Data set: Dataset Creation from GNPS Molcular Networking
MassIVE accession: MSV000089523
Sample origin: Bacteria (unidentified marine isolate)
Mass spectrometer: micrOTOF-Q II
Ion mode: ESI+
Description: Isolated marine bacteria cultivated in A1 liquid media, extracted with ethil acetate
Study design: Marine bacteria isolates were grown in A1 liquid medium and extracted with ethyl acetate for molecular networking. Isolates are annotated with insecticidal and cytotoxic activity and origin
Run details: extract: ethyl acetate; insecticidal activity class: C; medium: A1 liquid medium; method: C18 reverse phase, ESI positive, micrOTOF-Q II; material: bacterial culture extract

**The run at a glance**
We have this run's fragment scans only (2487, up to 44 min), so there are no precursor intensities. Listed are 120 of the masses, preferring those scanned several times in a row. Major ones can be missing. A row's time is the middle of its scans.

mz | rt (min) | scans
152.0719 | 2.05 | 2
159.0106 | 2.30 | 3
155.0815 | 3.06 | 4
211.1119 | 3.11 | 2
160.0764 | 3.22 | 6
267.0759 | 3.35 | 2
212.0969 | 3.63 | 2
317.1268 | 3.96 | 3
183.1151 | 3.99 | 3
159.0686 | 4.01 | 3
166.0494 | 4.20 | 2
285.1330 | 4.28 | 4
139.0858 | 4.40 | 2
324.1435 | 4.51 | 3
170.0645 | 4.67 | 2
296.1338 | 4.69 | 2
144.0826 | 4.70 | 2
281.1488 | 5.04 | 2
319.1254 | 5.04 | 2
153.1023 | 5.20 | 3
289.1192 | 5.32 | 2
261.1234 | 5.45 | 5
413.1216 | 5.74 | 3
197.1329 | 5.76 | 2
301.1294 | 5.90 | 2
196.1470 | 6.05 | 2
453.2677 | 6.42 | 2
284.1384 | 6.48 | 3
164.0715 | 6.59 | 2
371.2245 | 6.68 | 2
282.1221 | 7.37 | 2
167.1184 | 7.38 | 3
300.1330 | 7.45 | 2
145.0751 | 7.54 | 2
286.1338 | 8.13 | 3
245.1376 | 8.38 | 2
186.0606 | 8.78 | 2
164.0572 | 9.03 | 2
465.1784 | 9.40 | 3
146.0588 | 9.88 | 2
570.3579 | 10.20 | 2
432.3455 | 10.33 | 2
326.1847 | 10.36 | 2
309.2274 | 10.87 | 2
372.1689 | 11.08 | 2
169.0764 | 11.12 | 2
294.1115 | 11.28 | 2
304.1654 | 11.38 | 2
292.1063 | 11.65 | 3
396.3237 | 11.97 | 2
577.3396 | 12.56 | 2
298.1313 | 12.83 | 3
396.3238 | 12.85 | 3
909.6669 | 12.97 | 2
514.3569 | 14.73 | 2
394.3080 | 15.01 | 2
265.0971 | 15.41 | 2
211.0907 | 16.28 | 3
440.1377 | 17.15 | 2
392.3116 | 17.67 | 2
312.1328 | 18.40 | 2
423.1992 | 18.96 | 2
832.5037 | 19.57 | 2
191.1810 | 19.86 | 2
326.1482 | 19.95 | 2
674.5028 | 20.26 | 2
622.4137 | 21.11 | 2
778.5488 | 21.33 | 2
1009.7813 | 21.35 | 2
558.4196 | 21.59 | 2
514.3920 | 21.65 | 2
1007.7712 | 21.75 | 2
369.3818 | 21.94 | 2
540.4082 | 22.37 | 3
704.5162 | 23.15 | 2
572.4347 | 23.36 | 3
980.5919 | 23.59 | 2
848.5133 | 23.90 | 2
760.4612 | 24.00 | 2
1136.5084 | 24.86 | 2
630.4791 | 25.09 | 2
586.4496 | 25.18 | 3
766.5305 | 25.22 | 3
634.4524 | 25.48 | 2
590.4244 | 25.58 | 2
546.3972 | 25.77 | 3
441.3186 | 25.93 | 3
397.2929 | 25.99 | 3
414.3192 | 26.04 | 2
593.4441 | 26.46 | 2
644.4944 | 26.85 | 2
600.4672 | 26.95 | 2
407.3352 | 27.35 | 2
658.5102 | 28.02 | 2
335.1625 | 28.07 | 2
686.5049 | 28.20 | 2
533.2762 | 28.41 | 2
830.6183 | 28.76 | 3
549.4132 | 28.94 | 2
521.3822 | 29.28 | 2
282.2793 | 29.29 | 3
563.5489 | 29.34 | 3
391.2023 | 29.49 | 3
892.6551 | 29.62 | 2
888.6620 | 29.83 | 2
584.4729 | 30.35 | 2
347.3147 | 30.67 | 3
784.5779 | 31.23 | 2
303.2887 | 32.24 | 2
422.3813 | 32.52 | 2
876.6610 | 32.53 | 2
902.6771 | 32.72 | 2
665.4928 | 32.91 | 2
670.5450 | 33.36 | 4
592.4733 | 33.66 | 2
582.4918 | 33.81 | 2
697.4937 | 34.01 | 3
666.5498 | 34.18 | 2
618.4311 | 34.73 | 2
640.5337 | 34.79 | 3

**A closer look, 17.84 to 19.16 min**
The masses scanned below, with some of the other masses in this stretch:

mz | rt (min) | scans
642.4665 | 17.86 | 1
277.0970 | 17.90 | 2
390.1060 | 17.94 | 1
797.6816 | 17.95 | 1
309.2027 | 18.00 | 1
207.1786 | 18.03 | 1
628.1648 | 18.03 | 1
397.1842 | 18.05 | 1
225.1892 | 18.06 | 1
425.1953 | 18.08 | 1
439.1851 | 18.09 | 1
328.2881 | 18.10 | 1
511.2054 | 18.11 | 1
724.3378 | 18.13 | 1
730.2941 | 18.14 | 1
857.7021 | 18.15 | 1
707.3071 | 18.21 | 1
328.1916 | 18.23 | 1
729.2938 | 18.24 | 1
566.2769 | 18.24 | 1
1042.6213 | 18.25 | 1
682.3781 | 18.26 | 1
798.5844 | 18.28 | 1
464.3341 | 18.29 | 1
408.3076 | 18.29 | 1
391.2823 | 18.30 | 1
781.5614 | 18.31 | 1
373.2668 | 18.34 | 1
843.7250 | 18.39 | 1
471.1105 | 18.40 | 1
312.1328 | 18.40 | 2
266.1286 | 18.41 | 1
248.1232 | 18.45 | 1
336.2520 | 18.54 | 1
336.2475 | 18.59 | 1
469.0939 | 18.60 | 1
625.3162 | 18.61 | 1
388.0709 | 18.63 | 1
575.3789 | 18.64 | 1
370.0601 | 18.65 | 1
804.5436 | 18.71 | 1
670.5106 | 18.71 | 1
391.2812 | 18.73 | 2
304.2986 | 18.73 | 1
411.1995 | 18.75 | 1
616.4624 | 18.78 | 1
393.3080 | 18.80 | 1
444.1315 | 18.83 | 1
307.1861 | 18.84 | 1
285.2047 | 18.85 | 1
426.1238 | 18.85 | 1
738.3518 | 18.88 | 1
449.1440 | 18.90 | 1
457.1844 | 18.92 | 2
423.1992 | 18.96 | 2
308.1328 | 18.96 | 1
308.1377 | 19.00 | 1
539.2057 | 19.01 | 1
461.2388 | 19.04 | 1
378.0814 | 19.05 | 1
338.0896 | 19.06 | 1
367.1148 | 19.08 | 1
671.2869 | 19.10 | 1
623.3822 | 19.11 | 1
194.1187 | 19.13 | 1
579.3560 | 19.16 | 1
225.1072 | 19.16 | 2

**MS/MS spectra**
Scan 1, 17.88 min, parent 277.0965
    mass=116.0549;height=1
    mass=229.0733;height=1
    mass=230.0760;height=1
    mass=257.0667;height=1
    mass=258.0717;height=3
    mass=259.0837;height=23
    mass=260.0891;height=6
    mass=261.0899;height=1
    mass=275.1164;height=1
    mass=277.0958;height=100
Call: Precursor loses H2O to 259.0837. Ranked ion formulas (unconfirmed): C12H13N4O4+, score 0.13. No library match.

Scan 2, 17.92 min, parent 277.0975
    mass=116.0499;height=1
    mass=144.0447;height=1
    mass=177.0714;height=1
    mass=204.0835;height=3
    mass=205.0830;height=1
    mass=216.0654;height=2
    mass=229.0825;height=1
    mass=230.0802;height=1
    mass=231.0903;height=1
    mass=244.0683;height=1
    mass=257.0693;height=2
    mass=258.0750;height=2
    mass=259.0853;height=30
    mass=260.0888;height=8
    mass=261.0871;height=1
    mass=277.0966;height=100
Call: Likely formula C17H12N2O2 ([M+H]+, ion C17H13N2O2+).

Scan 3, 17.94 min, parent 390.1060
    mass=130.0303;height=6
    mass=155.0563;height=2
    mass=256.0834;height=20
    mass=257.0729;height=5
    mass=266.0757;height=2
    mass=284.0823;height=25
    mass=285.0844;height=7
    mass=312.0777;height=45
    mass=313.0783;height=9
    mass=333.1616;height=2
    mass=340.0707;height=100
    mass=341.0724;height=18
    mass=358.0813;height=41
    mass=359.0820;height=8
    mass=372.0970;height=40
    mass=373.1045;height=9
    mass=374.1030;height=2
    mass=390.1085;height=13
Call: Ranked ion formulas (unconfirmed): C14H21N3O8P+, score 0.20; C15H21ClN3O7+, score 0.17; C19H17N3NaO5+, score 0.08. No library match.

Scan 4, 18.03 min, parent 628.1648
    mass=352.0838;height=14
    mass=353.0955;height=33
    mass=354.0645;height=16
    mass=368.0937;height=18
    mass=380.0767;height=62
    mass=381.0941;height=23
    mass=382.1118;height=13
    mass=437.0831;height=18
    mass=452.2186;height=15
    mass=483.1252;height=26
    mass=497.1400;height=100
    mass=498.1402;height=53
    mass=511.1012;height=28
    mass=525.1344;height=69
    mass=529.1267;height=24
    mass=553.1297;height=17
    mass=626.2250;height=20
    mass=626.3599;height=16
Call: Precursor loses C2H5NO2 to 553.1297. Ranked ion formulas (unconfirmed): C30H30NO14+, score 0.16; C34H30NO9S+, score 0.09. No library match.

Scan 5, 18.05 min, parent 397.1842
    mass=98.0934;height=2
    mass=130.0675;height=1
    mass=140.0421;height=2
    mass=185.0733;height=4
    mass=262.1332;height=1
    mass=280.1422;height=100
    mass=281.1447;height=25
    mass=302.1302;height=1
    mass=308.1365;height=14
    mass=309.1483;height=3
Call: Tentatively CC(C)CC(NC(=O)c1cc2c(cn1)[nH]c1ccccc12)C(=O)NC(C)C(=O)O or a related isomer (C21H24N4O4, [M+H]+).
Ranked candidates for C21H24N4O4 [M+H]+: CC(C)CC(NC(=O)c1cc2c(cn1)[nH]c1ccccc12)C(=O)NC(C)C(=O)O (0.18) | CCC(C)C(NC(=O)c1cc2c(cn1)[nH]c1ccccc12)C(=O)NC(C)C(=O)O (0.11) | none of these (0.71)

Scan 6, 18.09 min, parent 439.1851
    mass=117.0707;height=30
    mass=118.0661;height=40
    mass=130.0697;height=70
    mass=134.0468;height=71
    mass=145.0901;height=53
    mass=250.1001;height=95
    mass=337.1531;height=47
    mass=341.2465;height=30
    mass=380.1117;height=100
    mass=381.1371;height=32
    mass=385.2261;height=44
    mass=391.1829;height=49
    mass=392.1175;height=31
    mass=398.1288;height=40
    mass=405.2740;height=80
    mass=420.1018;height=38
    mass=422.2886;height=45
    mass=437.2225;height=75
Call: Precursor loses CH4S to 391.1829, C3H9N to 380.1117. No formula scored well. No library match.

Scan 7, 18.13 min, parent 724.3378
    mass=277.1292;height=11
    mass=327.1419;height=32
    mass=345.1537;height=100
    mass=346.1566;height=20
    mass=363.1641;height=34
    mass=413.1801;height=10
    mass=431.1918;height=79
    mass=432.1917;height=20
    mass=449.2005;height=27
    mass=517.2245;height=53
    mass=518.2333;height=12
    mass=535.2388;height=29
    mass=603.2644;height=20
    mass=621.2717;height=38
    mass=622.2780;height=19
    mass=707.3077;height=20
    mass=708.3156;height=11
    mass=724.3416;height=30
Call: Precursor loses NH3 to 707.3077. Ranked ion formulas (unconfirmed): C32H54NO17+, score 0.44; C39H50NO12+, score 0.12; C45H46N3O6+, score 0.11. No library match.

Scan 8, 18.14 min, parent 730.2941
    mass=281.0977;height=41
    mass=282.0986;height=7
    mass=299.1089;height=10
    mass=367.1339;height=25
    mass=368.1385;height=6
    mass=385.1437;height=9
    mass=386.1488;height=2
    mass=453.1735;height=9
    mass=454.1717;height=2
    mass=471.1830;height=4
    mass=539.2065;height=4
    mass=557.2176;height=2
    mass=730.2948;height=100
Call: Ranked ion formulas (unconfirmed): C33H48NO17+, score 0.29. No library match.

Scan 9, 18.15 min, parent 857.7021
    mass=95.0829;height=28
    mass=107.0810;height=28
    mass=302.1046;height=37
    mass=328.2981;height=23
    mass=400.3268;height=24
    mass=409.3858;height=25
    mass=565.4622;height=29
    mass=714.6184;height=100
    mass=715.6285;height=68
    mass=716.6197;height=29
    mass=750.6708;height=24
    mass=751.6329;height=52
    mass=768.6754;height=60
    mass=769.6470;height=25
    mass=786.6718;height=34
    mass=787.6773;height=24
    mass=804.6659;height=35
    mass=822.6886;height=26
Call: No formula scored well. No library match.

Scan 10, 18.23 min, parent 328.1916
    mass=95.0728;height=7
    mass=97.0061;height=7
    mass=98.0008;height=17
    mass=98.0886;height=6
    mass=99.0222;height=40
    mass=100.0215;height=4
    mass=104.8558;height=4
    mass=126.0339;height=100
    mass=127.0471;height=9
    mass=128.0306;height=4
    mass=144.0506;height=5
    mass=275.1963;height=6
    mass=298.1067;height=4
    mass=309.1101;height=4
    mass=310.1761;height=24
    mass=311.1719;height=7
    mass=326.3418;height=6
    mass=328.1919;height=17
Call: Tentative composition C20H26NO3+.

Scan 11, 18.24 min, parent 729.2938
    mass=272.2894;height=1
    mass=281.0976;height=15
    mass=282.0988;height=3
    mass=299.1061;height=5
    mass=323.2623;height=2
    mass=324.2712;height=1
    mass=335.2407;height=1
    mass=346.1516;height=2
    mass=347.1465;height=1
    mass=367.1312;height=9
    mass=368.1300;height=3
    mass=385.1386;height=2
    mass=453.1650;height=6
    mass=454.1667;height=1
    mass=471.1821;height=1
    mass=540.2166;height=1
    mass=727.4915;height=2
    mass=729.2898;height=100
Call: Tentative composition C32H50NaO17+.
Ranked candidates for C32H50O17 [M+Na]+: CCC(O)C(=O)OC(CC)C(=O)OC(CC)C(=O)OC(CC)C(=O)OC(CC)C(=O)OC(CC)C(=O)OC(CC)C(=O)OC(CC)C(=O)O (0.18) | none of these (0.82)

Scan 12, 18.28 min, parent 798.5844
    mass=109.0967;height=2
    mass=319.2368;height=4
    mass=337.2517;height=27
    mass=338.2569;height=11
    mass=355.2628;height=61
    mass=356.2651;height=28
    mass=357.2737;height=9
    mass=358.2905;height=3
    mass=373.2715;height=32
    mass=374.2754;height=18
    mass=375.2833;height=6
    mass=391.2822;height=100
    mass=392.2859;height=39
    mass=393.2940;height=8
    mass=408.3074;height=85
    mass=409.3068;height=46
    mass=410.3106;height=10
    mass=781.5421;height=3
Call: Tentative composition C48H80NO8+. Another ion of the same compound would help confirm this.

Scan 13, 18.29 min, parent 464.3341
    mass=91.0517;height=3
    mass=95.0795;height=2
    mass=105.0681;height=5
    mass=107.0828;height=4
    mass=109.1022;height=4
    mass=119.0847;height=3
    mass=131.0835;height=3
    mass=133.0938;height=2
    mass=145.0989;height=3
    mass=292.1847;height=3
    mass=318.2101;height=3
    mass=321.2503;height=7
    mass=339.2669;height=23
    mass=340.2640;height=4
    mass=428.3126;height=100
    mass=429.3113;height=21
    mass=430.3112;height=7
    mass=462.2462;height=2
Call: Precursor loses 2 H2O to 428.3126. [M+H]+ of C27H45NO5; probably CC(CCC(=O)NCCC(=O)O)C1CCC2C3CCC4CC(O)CCC4(C)C3CC(O)C12C or a near isomer.

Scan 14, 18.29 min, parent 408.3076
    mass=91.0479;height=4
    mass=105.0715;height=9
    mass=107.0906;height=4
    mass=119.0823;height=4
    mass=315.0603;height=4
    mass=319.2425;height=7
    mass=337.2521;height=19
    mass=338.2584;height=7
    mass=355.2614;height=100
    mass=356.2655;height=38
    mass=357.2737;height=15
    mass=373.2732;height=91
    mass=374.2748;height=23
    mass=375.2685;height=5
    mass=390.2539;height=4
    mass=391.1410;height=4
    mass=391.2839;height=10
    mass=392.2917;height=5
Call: Likely formula C24H38O4 ([M+NH4]+, ion C24H42NO4+).

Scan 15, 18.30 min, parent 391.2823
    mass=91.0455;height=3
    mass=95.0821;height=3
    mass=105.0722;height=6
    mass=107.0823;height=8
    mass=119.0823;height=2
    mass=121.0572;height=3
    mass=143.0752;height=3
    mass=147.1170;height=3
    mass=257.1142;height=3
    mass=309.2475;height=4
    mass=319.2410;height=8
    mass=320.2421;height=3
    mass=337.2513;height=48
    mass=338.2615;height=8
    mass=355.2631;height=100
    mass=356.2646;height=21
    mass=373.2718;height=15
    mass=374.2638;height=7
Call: Comes out with scan 14, and together they fit one molecule, C24H38O4, as [M+NH4]+ there and [M+H]+ here. So this ion is probably C24H39O4+.

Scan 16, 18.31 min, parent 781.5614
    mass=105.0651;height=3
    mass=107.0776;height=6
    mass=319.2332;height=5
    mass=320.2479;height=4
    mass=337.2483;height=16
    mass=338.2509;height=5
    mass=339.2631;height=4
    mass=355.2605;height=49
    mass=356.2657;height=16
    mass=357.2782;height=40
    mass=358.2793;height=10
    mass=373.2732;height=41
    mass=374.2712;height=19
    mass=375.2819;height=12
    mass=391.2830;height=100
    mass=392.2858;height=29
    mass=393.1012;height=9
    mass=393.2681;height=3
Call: Ion formula C48H77O8+; adduct and structure open. Likely class: Steroids and steroid derivatives.

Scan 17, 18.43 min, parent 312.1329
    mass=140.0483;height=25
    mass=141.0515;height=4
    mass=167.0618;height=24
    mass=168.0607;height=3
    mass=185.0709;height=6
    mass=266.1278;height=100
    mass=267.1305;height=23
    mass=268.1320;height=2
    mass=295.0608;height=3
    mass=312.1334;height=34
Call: Likely formula C17H17N3O3 ([M+H]+, ion C17H18N3O3+).
Ranked candidates for C17H17N3O3 [M+H]+: CC(C)C(NC(=O)c1cc2c(cn1)[nH]c1ccccc12)C(=O)O (0.46) | none of these (0.54)

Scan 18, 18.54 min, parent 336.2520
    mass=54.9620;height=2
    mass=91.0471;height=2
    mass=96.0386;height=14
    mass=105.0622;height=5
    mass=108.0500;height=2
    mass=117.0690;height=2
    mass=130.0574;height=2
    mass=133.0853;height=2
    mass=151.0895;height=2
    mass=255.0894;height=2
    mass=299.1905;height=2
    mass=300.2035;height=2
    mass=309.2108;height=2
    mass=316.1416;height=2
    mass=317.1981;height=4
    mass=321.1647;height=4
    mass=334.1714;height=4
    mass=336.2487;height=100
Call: No formula scored well. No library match.

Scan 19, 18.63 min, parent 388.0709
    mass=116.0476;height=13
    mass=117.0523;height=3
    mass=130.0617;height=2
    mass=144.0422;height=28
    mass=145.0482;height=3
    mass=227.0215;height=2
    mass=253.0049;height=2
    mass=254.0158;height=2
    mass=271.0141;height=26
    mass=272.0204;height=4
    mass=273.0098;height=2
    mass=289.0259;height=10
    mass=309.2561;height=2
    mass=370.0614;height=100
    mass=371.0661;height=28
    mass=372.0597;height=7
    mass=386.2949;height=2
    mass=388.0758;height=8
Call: Precursor loses H2O to 370.0614. Ranked ion formulas (unconfirmed): C18H15ClN3O5+, score 0.14. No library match.

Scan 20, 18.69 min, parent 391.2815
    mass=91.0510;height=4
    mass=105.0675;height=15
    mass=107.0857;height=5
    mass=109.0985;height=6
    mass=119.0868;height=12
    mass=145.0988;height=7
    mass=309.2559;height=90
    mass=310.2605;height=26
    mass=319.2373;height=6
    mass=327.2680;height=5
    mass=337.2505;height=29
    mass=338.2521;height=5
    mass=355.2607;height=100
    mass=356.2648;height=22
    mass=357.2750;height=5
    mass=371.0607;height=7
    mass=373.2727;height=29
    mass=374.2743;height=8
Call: [M+H]+ of C24H38O4. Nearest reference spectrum 12-Ketolithocholic acid, CC(CCC(=O)O)C1CCC2C3CCC4CC(O)CCC4(C)C3CC(=O)C12C; the fit is partial, so an isomer is as likely.

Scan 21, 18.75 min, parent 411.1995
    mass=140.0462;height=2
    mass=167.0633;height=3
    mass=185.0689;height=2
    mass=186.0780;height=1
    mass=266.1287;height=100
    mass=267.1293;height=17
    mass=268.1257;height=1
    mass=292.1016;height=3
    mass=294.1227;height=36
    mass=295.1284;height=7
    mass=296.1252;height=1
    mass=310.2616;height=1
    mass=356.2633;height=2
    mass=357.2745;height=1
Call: [M+H]+ of C22H26N4O4; probably CC(C)C(NC(=O)C(NC(=O)c1cc2c(cn1)[nH]c1ccccc12)C(C)C)C(=O)O or a near isomer.

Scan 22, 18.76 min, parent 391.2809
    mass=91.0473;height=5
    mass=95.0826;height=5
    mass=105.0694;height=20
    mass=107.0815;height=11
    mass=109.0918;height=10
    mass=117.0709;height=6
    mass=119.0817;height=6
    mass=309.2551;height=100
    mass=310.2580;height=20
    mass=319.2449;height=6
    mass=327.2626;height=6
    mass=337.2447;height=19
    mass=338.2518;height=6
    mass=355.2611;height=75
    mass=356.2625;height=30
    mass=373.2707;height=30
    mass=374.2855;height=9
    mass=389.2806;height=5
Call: Precursor loses H2O to 373.2707, 3 H2O to 337.2447. Tentative composition C24H39O4+.
Ranked candidates for C24H38O4 [M+H]+: 3beta-Hydroxy-11-oxo-5beta-cholan-24-oic Acid, CC(CCC(=O)O)C1CCC2C3CCC4CC(O)CCC4(C)C3C(=O)CC12C (0.07) | 12-Ketolithocholic acid, CC(CCC(=O)O)C1CCC2C3CCC4CC(O)CCC4(C)C3CC(=O)C12C (0.04) | none of these (0.89)

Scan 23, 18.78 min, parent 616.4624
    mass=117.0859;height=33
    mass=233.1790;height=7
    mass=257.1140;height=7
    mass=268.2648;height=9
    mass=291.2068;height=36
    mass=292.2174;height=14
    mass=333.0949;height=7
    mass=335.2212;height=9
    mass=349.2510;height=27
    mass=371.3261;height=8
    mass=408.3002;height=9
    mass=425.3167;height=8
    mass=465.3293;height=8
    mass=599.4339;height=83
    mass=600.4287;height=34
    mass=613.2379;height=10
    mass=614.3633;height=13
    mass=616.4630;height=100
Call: Precursor loses NH3 to 599.4339. No formula scored well. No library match.

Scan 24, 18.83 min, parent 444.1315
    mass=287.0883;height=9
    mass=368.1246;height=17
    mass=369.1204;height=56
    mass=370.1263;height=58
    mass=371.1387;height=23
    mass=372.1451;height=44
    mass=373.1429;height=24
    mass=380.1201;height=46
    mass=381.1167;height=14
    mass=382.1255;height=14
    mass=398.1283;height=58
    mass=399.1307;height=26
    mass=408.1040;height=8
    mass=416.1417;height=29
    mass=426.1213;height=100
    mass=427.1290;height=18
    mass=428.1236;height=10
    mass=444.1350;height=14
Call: Ion C18H16F2N9O3+; neutral C18H15F2N9O3, RDBE 15; structure open.

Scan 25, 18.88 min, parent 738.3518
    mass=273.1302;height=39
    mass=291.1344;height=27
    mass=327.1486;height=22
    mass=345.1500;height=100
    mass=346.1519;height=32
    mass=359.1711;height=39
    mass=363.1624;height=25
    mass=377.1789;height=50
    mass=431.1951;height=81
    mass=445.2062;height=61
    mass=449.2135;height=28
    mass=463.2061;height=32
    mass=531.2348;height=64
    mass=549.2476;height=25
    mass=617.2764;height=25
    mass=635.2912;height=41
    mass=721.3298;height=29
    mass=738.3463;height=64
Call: Ranked ion formulas (unconfirmed): C33H56NO17+, score 0.25; C40H52NO12+, score 0.11. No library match.

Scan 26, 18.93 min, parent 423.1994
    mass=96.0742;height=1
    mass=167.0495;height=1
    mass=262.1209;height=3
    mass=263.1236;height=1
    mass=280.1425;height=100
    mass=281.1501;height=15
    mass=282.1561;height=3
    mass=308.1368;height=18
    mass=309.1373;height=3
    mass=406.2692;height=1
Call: Likely formula C23H26N4O4 ([M+H]+, ion C23H27N4O4+).
Ranked candidates for C23H26N4O4 [M+H]+: CCC(C)C(NC(=O)c1cc2c(cn1)[nH]c1ccccc12)C(=O)N1CCCC1C(=O)O (0.18) | CC(C)CC(NC(=O)c1cc2c(cn1)[nH]c1ccccc12)C(=O)N1CCCC1C(=O)O (0.15) | none of these (0.67)

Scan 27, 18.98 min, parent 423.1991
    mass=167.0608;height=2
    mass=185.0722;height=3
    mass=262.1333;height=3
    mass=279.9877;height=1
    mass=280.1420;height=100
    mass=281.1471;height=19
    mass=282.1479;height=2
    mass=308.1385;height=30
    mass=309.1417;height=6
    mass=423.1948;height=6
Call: Likely formula C23H26N4O4 ([M+H]+, ion C23H27N4O4+).
Ranked candidates for C23H26N4O4 [M+H]+: CCC(C)C(NC(=O)c1cc2c(cn1)[nH]c1ccccc12)C(=O)N1CCCC1C(=O)O (0.18) | CC(C)CC(NC(=O)c1cc2c(cn1)[nH]c1ccccc12)C(=O)N1CCCC1C(=O)O (0.15) | none of these (0.67)

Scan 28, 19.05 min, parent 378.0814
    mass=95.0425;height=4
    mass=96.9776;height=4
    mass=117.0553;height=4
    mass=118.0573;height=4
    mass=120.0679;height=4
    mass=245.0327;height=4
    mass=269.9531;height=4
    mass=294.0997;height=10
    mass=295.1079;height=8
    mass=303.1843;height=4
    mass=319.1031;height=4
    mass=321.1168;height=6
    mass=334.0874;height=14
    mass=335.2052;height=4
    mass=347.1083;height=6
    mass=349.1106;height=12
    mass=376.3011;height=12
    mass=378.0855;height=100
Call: Precursor loses CO2 to 334.0874. Tentative composition C21H13N3NaO3+. Another ion of the same compound would help confirm this.

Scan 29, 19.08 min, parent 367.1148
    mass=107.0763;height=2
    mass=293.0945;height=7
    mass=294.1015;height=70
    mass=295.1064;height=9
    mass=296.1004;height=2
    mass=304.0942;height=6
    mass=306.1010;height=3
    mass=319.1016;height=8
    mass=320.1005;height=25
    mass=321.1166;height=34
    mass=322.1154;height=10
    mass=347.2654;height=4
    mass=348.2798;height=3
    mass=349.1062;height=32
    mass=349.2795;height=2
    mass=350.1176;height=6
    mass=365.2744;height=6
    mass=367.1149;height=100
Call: Ranked ion formulas (unconfirmed): C17H23N2O3S2+, score 0.31. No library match.

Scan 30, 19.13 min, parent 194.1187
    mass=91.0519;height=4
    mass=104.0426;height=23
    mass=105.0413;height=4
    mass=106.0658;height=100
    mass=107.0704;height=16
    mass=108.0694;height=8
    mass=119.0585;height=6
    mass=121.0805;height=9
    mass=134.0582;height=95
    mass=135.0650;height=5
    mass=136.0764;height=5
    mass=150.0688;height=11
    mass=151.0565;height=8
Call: Likely formula C11H15NO2 ([M+H]+, ion C11H16NO2+).

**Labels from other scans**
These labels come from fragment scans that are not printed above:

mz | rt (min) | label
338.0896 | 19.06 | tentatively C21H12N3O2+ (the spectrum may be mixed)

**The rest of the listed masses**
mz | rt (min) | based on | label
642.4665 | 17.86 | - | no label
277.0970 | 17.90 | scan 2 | probably C17H12N2O2 [M+H]+
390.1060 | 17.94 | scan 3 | no label
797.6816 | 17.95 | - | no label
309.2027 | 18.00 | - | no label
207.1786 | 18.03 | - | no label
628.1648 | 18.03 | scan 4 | no label
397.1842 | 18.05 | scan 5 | tentatively CC(C)CC(NC(=O)c1cc2c(cn1)[nH]c1ccccc12)C(=O)NC(C)C(=O)O or an isomer, C21H24N4O4 [M+H]+
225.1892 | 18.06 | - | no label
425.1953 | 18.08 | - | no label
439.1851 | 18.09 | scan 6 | no label
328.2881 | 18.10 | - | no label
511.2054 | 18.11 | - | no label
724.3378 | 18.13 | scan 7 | no label
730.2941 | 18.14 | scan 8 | no label
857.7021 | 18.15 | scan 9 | no label
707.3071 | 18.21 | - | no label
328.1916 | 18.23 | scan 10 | tentatively C20H26NO3+
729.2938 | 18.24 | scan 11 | tentatively C32H50NaO17+
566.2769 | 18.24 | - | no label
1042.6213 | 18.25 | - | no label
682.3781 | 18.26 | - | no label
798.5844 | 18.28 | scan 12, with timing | probably [2M+NH4]+ of the molecule that gives 408.3076 (C24H38O4)
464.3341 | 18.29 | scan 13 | likely CC(CCC(=O)NCCC(=O)O)C1CCC2C3CCC4CC(O)CCC4(C)C3CC(O)C12C or an isomer, C27H45NO5 [M+H]+
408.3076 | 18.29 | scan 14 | probably C24H38O4 [M+NH4]+
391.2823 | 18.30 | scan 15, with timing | probably [M+H]+ of the molecule that gives 408.3076 (C24H38O4)
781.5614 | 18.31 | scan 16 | C48H77O8+
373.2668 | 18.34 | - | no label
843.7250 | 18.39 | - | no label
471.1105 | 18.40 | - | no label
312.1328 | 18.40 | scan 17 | probably C17H17N3O3 [M+H]+
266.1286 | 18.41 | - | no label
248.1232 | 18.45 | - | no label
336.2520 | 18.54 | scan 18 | no label
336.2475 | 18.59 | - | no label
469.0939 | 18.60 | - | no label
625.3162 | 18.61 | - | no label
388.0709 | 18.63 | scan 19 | no label
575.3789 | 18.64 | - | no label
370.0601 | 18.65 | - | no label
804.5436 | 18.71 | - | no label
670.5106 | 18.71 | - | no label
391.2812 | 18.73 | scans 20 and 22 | tentatively 12-Ketolithocholic acid or an isomer, C24H38O4 [M+H]+
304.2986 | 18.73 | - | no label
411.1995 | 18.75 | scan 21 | likely CC(C)C(NC(=O)C(NC(=O)c1cc2c(cn1)[nH]c1ccccc12)C(C)C)C(=O)O or an isomer, C22H26N4O4 [M+H]+
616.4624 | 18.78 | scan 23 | no label
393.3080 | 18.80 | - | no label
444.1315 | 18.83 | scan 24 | C18H16F2N9O3+
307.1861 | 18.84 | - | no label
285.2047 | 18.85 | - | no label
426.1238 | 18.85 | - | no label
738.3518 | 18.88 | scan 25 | no label
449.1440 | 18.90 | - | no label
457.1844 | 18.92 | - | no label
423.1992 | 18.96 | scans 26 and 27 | probably C23H26N4O4 [M+H]+
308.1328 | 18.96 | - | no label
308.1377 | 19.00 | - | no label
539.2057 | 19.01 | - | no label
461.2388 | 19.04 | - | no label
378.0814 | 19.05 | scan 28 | tentatively C21H13N3NaO3+
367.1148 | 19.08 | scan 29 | no label
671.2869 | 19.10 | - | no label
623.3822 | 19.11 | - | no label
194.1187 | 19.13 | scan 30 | probably C11H15NO2 [M+H]+
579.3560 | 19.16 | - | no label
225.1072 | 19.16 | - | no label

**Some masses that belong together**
- At 18.29 min, 3 masses probably come from one molecule, C24H38O4: 408.3076 [M+NH4]+, 391.2823 [M+H]+ and 798.5844 [2M+NH4]+.